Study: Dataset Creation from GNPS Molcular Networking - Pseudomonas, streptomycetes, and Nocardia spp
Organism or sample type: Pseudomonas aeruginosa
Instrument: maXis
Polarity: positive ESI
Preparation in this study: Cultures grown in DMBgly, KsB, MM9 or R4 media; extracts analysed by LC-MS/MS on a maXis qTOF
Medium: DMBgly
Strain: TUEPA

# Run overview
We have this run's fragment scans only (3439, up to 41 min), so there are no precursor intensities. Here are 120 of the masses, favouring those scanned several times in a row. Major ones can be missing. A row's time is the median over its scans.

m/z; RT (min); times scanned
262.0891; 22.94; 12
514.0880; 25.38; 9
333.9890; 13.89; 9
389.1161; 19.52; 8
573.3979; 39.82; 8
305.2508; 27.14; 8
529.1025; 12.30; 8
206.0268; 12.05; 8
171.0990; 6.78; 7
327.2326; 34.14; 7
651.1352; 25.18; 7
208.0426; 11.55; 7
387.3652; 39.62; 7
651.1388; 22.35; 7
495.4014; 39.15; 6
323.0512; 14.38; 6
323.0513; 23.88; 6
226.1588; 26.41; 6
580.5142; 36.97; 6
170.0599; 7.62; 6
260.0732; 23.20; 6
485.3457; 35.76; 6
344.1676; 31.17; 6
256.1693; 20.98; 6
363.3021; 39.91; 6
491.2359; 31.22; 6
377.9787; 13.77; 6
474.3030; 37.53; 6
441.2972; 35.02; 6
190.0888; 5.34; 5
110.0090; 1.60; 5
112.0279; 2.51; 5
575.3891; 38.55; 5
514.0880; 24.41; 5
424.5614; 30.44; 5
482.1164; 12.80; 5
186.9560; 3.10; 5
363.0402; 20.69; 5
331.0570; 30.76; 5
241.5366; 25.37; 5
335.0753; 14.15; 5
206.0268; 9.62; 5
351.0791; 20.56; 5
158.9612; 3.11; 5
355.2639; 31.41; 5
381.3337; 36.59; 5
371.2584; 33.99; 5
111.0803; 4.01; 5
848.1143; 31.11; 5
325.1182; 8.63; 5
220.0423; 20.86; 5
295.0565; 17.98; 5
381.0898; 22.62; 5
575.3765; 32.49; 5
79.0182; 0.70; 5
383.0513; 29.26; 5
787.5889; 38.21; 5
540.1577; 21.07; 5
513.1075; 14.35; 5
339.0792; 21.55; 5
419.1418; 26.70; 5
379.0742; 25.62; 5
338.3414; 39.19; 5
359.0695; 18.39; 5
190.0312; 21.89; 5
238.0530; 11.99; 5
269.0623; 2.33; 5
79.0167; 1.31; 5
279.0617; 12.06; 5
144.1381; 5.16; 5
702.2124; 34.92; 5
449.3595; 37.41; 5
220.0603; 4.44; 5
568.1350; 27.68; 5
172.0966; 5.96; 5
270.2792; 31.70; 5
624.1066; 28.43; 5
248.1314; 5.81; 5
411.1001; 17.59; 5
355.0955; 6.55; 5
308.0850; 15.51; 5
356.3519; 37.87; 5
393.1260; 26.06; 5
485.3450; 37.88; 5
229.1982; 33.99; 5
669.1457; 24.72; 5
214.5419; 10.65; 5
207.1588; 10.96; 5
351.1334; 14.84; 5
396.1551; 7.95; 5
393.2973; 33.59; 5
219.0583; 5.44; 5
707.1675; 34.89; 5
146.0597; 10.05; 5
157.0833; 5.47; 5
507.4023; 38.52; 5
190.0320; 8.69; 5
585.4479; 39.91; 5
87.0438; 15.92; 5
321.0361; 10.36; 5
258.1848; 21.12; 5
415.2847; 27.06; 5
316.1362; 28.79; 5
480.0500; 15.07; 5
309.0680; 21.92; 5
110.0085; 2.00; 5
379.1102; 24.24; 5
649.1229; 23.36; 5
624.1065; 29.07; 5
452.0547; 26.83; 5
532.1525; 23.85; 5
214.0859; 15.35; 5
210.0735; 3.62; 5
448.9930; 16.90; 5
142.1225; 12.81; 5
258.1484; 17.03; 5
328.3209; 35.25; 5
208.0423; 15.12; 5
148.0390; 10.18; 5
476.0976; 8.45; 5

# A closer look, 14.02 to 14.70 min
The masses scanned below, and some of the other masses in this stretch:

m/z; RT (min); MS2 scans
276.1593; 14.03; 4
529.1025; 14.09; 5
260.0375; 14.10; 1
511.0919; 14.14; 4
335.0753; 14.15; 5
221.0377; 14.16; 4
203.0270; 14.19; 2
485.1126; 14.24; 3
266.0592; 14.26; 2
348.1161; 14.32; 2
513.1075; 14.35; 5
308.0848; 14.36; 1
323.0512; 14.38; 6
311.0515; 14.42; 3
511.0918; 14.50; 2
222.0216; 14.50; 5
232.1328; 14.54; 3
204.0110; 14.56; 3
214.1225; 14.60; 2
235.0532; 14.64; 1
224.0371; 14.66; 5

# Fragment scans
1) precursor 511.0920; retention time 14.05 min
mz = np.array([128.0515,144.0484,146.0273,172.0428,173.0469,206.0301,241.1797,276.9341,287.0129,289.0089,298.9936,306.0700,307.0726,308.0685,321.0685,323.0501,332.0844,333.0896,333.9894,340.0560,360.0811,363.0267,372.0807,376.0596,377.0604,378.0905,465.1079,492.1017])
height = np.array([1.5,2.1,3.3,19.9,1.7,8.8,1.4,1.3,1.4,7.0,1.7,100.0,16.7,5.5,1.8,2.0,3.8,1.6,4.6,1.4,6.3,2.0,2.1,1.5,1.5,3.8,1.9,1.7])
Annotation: Best ion formula, uncertain: C24H23N4O3S3+. This scan alone may not settle the call.
Peak assignments:
- 172.0428 C7H10NO2S+
- 206.0301 C7H12NO2S2+
- 306.0700 C17H12N3OS+
- 360.0811 C20H14N3O2S+ (loss of C4H9NOS2)

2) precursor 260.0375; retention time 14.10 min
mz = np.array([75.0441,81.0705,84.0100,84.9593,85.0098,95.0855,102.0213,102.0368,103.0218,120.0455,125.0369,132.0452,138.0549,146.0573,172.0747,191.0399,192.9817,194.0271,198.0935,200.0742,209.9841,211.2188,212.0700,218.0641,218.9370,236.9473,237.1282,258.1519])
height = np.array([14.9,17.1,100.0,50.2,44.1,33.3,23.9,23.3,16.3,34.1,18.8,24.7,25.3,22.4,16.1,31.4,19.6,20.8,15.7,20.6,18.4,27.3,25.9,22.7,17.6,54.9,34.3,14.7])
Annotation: Low-mass fragments fit 75.0441 C3H7O2+.

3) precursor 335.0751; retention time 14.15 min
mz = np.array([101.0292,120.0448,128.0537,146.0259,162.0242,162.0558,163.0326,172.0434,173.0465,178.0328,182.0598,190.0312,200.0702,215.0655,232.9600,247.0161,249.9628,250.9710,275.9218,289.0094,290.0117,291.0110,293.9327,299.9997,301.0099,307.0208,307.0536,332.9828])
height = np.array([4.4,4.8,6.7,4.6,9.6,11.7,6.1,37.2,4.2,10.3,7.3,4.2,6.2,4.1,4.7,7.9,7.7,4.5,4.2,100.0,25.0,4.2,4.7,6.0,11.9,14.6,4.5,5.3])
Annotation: Formula candidates: C16H14F2N2O2P+ 0.19.

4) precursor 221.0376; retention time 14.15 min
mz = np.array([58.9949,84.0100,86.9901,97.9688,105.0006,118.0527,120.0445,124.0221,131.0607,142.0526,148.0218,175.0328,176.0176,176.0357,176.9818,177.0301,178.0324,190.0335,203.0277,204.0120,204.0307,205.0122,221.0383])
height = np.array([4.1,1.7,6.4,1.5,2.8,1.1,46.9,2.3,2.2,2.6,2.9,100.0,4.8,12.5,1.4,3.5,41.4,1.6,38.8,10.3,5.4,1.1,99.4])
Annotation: Ion C10H9N2O2S+, likely [M+H]+ of C10H8N2O2S; structure open.
Peak assignments:
- 58.9949 C2H3S+ (loss of C8H6N2O2)
- 86.9901 C3H3OS+ (loss of C7H6N2O)
- 120.0445 C7H6NO+ (loss of C3H3NOS)
- 175.0328 C9H7N2S+ (loss of CH2O2)
- 176.0176 C9H6NOS+ (loss of CH3NO)
- 178.0324 C9H8NOS+ (loss of HNCO)
- 203.0277 C10H7N2OS+ (loss of H2O)
- 204.0120 C10H6NO2S+ (loss of NH3)
- 221.0383 precursor

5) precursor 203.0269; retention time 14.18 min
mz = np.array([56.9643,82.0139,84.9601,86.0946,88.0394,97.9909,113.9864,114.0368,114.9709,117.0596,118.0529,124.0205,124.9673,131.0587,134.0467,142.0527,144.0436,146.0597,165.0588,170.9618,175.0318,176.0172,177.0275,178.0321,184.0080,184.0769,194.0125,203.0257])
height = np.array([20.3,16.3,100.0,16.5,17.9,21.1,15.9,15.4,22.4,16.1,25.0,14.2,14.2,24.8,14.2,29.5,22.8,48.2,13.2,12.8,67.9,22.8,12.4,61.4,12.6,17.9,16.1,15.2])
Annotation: Composition C10H7N2OS+; not identified further. This ion alone may not settle the call. Some main peaks are unassigned, so the spectrum may be mixed.

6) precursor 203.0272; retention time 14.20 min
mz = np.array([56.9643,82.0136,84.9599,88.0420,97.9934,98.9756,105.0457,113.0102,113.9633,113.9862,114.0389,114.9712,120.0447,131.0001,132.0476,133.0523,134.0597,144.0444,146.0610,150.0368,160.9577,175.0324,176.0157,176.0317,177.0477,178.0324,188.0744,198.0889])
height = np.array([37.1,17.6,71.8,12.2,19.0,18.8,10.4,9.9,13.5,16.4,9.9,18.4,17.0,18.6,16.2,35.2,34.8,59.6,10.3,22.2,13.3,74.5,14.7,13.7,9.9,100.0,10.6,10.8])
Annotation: Composition C10H7N2OS+; not identified further. This ion alone may not settle the call. Some main peaks are unassigned, so the spectrum may be mixed.

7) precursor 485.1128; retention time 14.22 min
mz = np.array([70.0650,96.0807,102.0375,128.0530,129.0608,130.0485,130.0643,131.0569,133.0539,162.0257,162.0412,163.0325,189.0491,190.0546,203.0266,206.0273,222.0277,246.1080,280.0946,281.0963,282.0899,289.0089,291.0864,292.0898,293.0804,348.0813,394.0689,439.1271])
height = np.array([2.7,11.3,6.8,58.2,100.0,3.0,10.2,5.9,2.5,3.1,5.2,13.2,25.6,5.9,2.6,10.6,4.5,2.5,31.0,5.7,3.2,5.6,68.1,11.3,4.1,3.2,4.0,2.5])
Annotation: Low-mass fragments fit 162.0412 C6H4N5O+, 96.0807 C6H10N+.

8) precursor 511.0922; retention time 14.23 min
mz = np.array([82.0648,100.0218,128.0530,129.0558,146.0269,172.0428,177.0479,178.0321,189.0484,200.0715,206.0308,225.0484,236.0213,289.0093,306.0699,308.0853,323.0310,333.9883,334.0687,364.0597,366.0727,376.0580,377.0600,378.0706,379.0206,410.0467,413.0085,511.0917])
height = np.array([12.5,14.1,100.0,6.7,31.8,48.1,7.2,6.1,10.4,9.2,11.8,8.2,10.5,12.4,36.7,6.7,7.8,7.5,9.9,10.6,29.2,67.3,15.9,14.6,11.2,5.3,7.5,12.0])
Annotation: Ion C24H23N4O3S3+, likely [M+H]+ of C24H22N4O3S3; structure open.
Peak assignments:
- 82.0648 C5H8N+
- 100.0218 C4H6NS+
- 128.0530 C6H10NS+
- 146.0269 C5H8NO2S+
- 172.0428 C7H10NO2S+
- 177.0479 C9H9N2S+
- 178.0321 C9H8NOS+
- 189.0484 C10H9N2S+
- 200.0715 C12H10NO2+
- 206.0308 C7H12NO2S2+
- 289.0093 C13H9N2O2S2+
- 306.0699 C17H12N3OS+
- 308.0853 C17H14N3OS+
- 364.0597 C16H18N3OS3+ (loss of C8H5NO2)
- 366.0727 C19H16N3OS2+ (loss of C5H7NO2S)
- 376.0580 C20H14N3OS2+ (loss of C4H9NO2S)
- 378.0706 C23H12N3OS+
- 379.0206 C19H11N2O3S2+ (loss of C5H12N2S)
- 413.0085 C19H13N2O3S3+ (loss of C5H10N2)
- 511.0917 precursor

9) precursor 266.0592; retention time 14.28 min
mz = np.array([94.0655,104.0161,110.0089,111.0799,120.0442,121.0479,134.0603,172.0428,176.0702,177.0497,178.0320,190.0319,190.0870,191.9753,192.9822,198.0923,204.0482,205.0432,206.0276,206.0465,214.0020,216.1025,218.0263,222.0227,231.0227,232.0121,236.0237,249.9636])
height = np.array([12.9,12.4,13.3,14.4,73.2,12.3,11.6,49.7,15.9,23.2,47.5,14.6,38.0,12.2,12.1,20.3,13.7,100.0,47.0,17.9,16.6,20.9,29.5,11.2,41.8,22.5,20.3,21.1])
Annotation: Formula candidates: C11H12N3O3S+ 0.75. If right, neutral C11H11N3O3S, [M+H]+. If C11H12N3O3S+: assigned product ions: 231.0227 C11H7N2O2S+, 222.0227 C10H8NO3S+, 206.0276 C10H8NO2S+, 205.0432 C10H9N2OS+, 190.0870 C11H12NO2+, 178.0320 C9H8NOS+, 176.0702 C10H10NO2+, 172.0428 C7H10NO2S+, 134.0603 C8H8NO+, 120.0442 C7H6NO+, 104.0161 C3H6NOS+, 94.0655 C6H8N+. Neutral losses: H2O + NH3 to 231.0227.

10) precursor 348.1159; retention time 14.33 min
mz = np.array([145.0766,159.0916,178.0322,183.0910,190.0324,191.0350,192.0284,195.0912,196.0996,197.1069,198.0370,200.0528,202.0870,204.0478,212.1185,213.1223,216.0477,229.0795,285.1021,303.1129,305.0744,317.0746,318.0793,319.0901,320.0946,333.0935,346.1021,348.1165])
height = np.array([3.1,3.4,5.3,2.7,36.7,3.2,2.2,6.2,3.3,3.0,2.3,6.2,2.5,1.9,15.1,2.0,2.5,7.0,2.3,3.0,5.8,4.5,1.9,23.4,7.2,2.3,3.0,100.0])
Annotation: Ion C20H18N3OS+, likely [M+H]+ of C20H17N3OS; structure open.
Peak assignments:
- 145.0766 C9H9N2+
- 159.0916 C10H11N2+ (loss of C10H7NOS)
- 178.0322 C9H8NOS+ (loss of C11H10N2)
- 183.0910 C12H11N2+ (loss of C8H7NOS)
- 195.0912 C13H11N2+ (loss of C7H7NOS)
- 197.1069 C13H13N2+ (loss of C7H5NOS)
- 198.0370 C12H8NS+ (loss of C8H10N2O)
- 200.0528 C12H10NS+ (loss of C8H8N2O)
- 204.0478 C11H10NOS+ (loss of C9H8N2)
- 212.1185 C13H14N3+ (loss of C7H4OS)
- 216.0477 C12H10NOS+ (loss of C8H8N2)
- 229.0795 C13H13N2S+ (loss of C7H5NO)
- 285.1021 C19H13N2O+ (loss of CH5NS)
- 305.0744 C18H13N2OS+ (loss of C2H5N)
- 317.0746 C19H13N2OS+ (loss of CH5N)
- 319.0901 C19H15N2OS+ (loss of CH3N)
- 348.1165 precursor

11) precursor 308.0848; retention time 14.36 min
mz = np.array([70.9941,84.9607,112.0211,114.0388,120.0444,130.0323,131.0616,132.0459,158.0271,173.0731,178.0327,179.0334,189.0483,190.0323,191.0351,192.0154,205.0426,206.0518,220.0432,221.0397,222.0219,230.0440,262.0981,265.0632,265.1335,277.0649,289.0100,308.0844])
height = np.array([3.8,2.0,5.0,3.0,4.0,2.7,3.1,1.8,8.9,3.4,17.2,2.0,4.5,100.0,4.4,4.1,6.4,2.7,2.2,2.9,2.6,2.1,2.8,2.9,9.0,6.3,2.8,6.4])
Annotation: Ion C17H14N3OS+, likely [M+H]+ of C17H13N3OS; structure open.
Peak assignments:
- 112.0211 C5H6NS+ (loss of C12H8N2O)
- 178.0327 C9H8NOS+ (loss of C8H6N2)
- 189.0483 C10H9N2S+ (loss of C7H5NO)
- 205.0426 C10H9N2OS+ (loss of C7H5N)
- 308.0844 precursor

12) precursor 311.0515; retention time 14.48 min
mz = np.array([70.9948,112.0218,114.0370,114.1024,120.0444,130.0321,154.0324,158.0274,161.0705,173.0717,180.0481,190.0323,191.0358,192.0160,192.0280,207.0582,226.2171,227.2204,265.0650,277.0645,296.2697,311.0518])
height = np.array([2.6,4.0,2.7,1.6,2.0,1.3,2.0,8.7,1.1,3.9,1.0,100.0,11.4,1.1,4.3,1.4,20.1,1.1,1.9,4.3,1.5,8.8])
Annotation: Likely O=C(O)C1CSC(C2CSC(c3ccccc3O)=N2)N1 (C13H14N2O3S2, [M+H]+). Likely class: Carboxylic acids and derivatives.
Ranked candidates for C13H14N2O3S2 [M+H]+:
- O=C(O)C1CSC(C2CSC(c3ccccc3O)=N2)N1, p=0.74
- other, p=0.26
Peak assignments:
- 158.0274 C6H8NO2S+ (loss of C7H7NOS)
- 277.0645 C13H13N2O3S+ (loss of H2S)
- 311.0518 precursor

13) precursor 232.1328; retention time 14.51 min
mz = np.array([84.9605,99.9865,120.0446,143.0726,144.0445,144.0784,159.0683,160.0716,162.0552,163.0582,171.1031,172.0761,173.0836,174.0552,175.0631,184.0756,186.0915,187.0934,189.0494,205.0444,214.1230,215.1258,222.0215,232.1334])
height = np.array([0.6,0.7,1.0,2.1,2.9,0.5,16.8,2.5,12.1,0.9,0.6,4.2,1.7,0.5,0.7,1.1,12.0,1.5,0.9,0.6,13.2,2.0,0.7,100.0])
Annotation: [M+H]+ of C14H17NO2; best candidate, uncertain: 1-hydroxy-2-pentylquinolin-4-one, CCCCCc1cc(=O)c2ccccc2n1O. Likely class: Quinolines and derivatives.
Ranked candidates for C14H17NO2 [M+H]+:
- 1-hydroxy-2-pentylquinolin-4-one, CCCCCc1cc(=O)c2ccccc2n1O, p=0.55
- other, p=0.45
Peak assignments:
- 120.0446 C7H6NO+ (loss of C7H12O)
- 143.0726 C10H9N+•
- 144.0445 C9H6NO+ (loss of C5H12O)
- 159.0683 C10H9NO+•
- 162.0552 C9H8NO2+ (loss of C5H10)
- 172.0761 C11H10NO+ (loss of C3H8O)
- 173.0836 C11H11NO+•
- 184.0756 C12H10NO+
- 186.0915 C12H12NO+ (loss of C2H6O)
- 214.1230 C14H16NO+ (loss of H2O)
- 232.1334 precursor

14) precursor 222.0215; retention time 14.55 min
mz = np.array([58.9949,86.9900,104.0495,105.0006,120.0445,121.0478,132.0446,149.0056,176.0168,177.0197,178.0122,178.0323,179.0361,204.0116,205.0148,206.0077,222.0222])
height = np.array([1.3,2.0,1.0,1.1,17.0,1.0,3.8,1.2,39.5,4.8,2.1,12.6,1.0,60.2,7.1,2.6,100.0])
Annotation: Likely Aeruginoic acid, O=C(O)c1csc(-c2ccccc2O)n1 (C10H7NO3S, [M+H]+). Likely class: Azoles.
Ranked candidates for C10H7NO3S [M+H]+:
- Aeruginoic acid, O=C(O)c1csc(-c2ccccc2O)n1, p=0.78
- other, p=0.22
Peak assignments:
- 120.0445 C7H6NO+ (loss of C3H2O2S)
- 132.0446 C8H6NO+ (loss of C2H2O2S)
- 176.0168 C9H6NOS+ (loss of CH2O2)
- 178.0323 C9H8NOS+ (loss of CO2)
- 204.0116 C10H6NO2S+ (loss of H2O)
- 222.0222 precursor

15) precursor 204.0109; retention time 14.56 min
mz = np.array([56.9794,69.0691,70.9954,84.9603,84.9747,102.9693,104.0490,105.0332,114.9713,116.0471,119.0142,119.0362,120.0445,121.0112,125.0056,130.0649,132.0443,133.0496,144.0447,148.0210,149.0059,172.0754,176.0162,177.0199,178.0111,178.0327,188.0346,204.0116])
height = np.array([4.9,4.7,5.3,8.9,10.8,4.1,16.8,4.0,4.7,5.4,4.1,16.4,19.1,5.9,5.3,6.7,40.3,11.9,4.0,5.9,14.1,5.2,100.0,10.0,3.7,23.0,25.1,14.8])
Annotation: Elutes with scan 14, and together they fit one molecule, C10H7NO3S, as [M+H]+ there and [M+H-H2O]+ here. That would make the ion C10H6NO2S+.
Peak assignments:
- 56.9794 C2HS+ (loss of C8H5NO2)
- 84.9747 C3HOS+ (loss of C7H5NO)
- 104.0490 C7H6N+ (loss of C3O2S)
- 119.0362 C7H5NO+•
- 121.0112 C7H5S+ (loss of C3HNO2)
- 132.0443 C8H6NO+ (loss of C2OS)
- 148.0210 C8H6NS+ (loss of C2O2)
- 149.0059 C8H5OS+ (loss of C2HNO)
- 176.0162 C9H6NOS+ (loss of CO)
- 204.0116 precursor

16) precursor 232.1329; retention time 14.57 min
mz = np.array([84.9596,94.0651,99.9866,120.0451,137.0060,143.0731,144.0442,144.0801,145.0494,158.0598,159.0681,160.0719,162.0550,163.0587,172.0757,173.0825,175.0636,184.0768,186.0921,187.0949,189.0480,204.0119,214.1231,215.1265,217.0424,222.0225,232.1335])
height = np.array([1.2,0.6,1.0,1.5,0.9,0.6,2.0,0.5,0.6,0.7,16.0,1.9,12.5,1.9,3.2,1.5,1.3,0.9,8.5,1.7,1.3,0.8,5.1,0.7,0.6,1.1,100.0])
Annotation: [M+H]+ of C14H17NO2; best candidate, uncertain: 1-hydroxy-2-pentylquinolin-4-one, CCCCCc1cc(=O)c2ccccc2n1O. Likely class: Quinolines and derivatives.
Ranked candidates for C14H17NO2 [M+H]+:
- 1-hydroxy-2-pentylquinolin-4-one, CCCCCc1cc(=O)c2ccccc2n1O, p=0.56
- other, p=0.44
Peak assignments:
- 120.0451 C7H6NO+ (loss of C7H12O)
- 144.0442 C9H6NO+ (loss of C5H12O)
- 158.0598 C10H8NO+ (loss of C4H10O)
- 159.0681 C10H9NO+•
- 162.0550 C9H8NO2+ (loss of C5H10)
- 172.0757 C11H10NO+ (loss of C3H8O)
- 184.0768 C12H10NO+
- 186.0921 C12H12NO+ (loss of C2H6O)
- 214.1231 C14H16NO+ (loss of H2O)
- 232.1335 precursor

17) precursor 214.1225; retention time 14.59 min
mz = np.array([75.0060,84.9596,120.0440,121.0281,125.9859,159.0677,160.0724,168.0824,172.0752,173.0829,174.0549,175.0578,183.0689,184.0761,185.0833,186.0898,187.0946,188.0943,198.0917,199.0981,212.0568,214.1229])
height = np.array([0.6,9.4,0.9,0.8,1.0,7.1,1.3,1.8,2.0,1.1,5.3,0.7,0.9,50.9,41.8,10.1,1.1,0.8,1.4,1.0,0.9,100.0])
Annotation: Formula candidates: C14H16NO+ 0.93.

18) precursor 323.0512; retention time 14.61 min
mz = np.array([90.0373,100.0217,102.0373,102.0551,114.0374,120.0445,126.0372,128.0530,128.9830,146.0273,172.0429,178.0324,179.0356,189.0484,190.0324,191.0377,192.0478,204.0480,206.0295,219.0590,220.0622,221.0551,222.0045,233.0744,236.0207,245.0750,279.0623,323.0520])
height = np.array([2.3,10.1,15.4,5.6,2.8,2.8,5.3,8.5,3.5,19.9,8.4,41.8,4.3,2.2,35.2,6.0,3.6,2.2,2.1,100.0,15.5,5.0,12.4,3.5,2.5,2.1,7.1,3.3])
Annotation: Tentatively CN1C(C(=O)O)CSC1c1csc(-c2ccccc2O)n1 or a related isomer (C14H14N2O3S2, [M+H]+). Likely class: Carboxylic acids and derivatives.
Ranked candidates for C14H14N2O3S2 [M+H]+:
- CN1C(C(=O)O)CSC1c1csc(-c2ccccc2O)n1, p=0.49
- other, p=0.51
Peak assignments:
- 100.0217 C4H6NS+
- 102.0373 C4H8NS+
- 102.0551 C4H8NO2+
- 126.0372 C6H8NS+ (loss of C8H7NO3S)
- 128.0530 C6H10NS+ (loss of C8H5NO3S)
- 146.0273 C5H8NO2S+ (loss of C9H7NOS)
- 172.0429 C7H10NO2S+ (loss of C7H5NOS)
- 178.0324 C9H8NOS+ (loss of C5H7NO2S)
- 219.0590 C11H11N2OS+ (loss of C3H4O2S)
- 222.0045 C10H8NOS2+ (loss of C4H7NO2)
- 279.0623 C13H15N2OS2+ (loss of CO2)
- 323.0520 precursor

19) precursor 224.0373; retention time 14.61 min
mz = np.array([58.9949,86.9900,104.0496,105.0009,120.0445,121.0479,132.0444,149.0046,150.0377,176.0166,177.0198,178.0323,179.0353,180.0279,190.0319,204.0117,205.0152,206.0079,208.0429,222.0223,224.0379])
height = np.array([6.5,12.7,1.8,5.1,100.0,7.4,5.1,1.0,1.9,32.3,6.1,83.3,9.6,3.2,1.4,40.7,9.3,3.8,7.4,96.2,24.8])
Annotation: Tentatively Dihydroaeruginoic acid, O=C(O)C1CSC(c2ccccc2O)=N1 or a related isomer (C10H9NO3S, [M+H]+). Likely class: Carboxylic acids and derivatives.
Ranked candidates for C10H9NO3S [M+H]+:
- Dihydroaeruginoic acid, O=C(O)C1CSC(c2ccccc2O)=N1, p=0.29
- O=C(O)C1CSC(c2ccc(O)cc2)=N1, p=0.04
- other, p=0.67
Peak assignments:
- 58.9949 C2H3S+ (loss of C8H7NO3)
- 86.9900 C3H3OS+ (loss of C7H7NO2)
- 105.0009 C3H5O2S+ (loss of C7H5NO)
- 120.0445 C7H6NO+ (loss of C3H4O2S)
- 132.0444 C8H6NO+ (loss of C2H4O2S)
- 176.0166 C9H6NOS+ (loss of CH4O2)
- 178.0323 C9H8NOS+ (loss of CH2O2)
- 224.0379 precursor

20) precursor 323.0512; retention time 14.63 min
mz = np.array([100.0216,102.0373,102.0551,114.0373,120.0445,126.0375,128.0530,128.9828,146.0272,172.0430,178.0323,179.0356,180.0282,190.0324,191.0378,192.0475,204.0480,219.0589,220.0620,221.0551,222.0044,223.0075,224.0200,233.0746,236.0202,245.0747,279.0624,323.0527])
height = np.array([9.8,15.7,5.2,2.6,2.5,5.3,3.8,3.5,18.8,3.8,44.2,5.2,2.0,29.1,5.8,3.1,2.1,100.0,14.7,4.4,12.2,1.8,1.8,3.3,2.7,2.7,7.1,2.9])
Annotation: Tentatively CN1C(C(=O)O)CSC1c1csc(-c2ccccc2O)n1 or a related isomer (C14H14N2O3S2, [M+H]+). Likely class: Carboxylic acids and derivatives.
Ranked candidates for C14H14N2O3S2 [M+H]+:
- CN1C(C(=O)O)CSC1c1csc(-c2ccccc2O)n1, p=0.50
- other, p=0.50
Peak assignments:
- 100.0216 C4H6NS+
- 102.0373 C4H8NS+
- 102.0551 C4H8NO2+
- 126.0375 C6H8NS+ (loss of C8H7NO3S)
- 146.0272 C5H8NO2S+ (loss of C9H7NOS)
- 178.0323 C9H8NOS+ (loss of C5H7NO2S)
- 219.0589 C11H11N2OS+ (loss of C3H4O2S)
- 222.0044 C10H8NOS2+ (loss of C4H7NO2)
- 279.0624 C13H15N2OS2+ (loss of CO2)
- 323.0527 precursor

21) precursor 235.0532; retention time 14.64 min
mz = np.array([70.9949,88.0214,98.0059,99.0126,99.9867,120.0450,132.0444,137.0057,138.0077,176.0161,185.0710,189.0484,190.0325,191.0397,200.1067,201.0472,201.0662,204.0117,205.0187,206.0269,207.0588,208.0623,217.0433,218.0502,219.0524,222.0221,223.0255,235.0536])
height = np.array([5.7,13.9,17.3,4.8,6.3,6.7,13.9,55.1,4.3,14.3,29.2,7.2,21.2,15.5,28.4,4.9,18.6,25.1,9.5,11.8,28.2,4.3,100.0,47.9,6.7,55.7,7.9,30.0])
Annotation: Ion C11H11N2O2S+, likely [M+H]+ of C11H10N2O2S; structure open.
Peak assignments:
- 70.9949 C3H3S+ (loss of C8H8N2O2)
- 88.0214 C3H6NS+ (loss of C8H5NO2)
- 98.0059 C4H4NS+ (loss of C7H7NO2)
- 120.0450 C7H6NO+ (loss of C4H5NOS)
- 132.0444 C8H6NO+ (loss of C3H5NOS)
- 137.0057 C7H5OS+ (loss of C4H6N2O)
- 176.0161 C9H6NOS+ (loss of C2H5NO)
- 185.0710 C11H9N2O+ (loss of H2OS)
- 189.0484 C10H9N2S+ (loss of CH2O2)
- 191.0397 C10H9NOS+•
- 201.0662 C11H9N2O2+ (loss of H2S)
- 204.0117 C10H6NO2S+ (loss of CH5N)
- 206.0269 C10H8NO2S+ (loss of CH3N)
- 207.0588 C10H11N2OS+ (loss of CO)
- 217.0433 C11H9N2OS+ (loss of H2O)
- 218.0502 C11H10N2OS+•
- 235.0536 precursor

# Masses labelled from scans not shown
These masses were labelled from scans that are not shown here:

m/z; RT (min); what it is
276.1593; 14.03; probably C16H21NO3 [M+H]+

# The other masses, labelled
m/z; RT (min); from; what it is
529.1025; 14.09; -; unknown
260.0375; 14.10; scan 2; unknown
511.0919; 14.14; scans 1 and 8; probably C24H22N4O3S3 [M+H]+
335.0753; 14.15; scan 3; unknown
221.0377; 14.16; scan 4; probably C10H8N2O2S [M+H]+
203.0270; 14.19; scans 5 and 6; probably C10H7N2OS+ (the spectrum may be mixed)
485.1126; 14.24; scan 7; unknown
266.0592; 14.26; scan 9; unknown
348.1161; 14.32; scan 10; probably C20H17N3OS [M+H]+
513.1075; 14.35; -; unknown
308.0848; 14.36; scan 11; probably C17H13N3OS [M+H]+
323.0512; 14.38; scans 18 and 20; tentatively CN1C(C(=O)O)CSC1c1csc(-c2ccccc2O)n1 or an isomer, C14H14N2O3S2 [M+H]+
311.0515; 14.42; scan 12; likely O=C(O)C1CSC(C2CSC(c3ccccc3O)=N2)N1, C13H14N2O3S2 [M+H]+
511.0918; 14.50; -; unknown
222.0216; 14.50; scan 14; likely Aeruginoic acid, C10H7NO3S [M+H]+
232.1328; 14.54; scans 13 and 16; tentatively 1-hydroxy-2-pentylquinolin-4-one, C14H17NO2 [M+H]+
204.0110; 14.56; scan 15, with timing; probably [M+H-H2O]+ of the molecule that gives 222.0216 (likely Aeruginoic acid)
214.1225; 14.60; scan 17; unknown
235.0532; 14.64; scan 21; probably C11H10N2O2S [M+H]+
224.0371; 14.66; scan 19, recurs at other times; tentatively Dihydroaeruginoic acid or an isomer, C10H9NO3S [M+H]+ (perhaps background, or a peak's tail)

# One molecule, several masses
- At 14.50 min, 2 masses probably come from one molecule, likely Aeruginoic acid (C10H7NO3S): 222.0216 [M+H]+ and 204.0110 [M+H-H2O]+.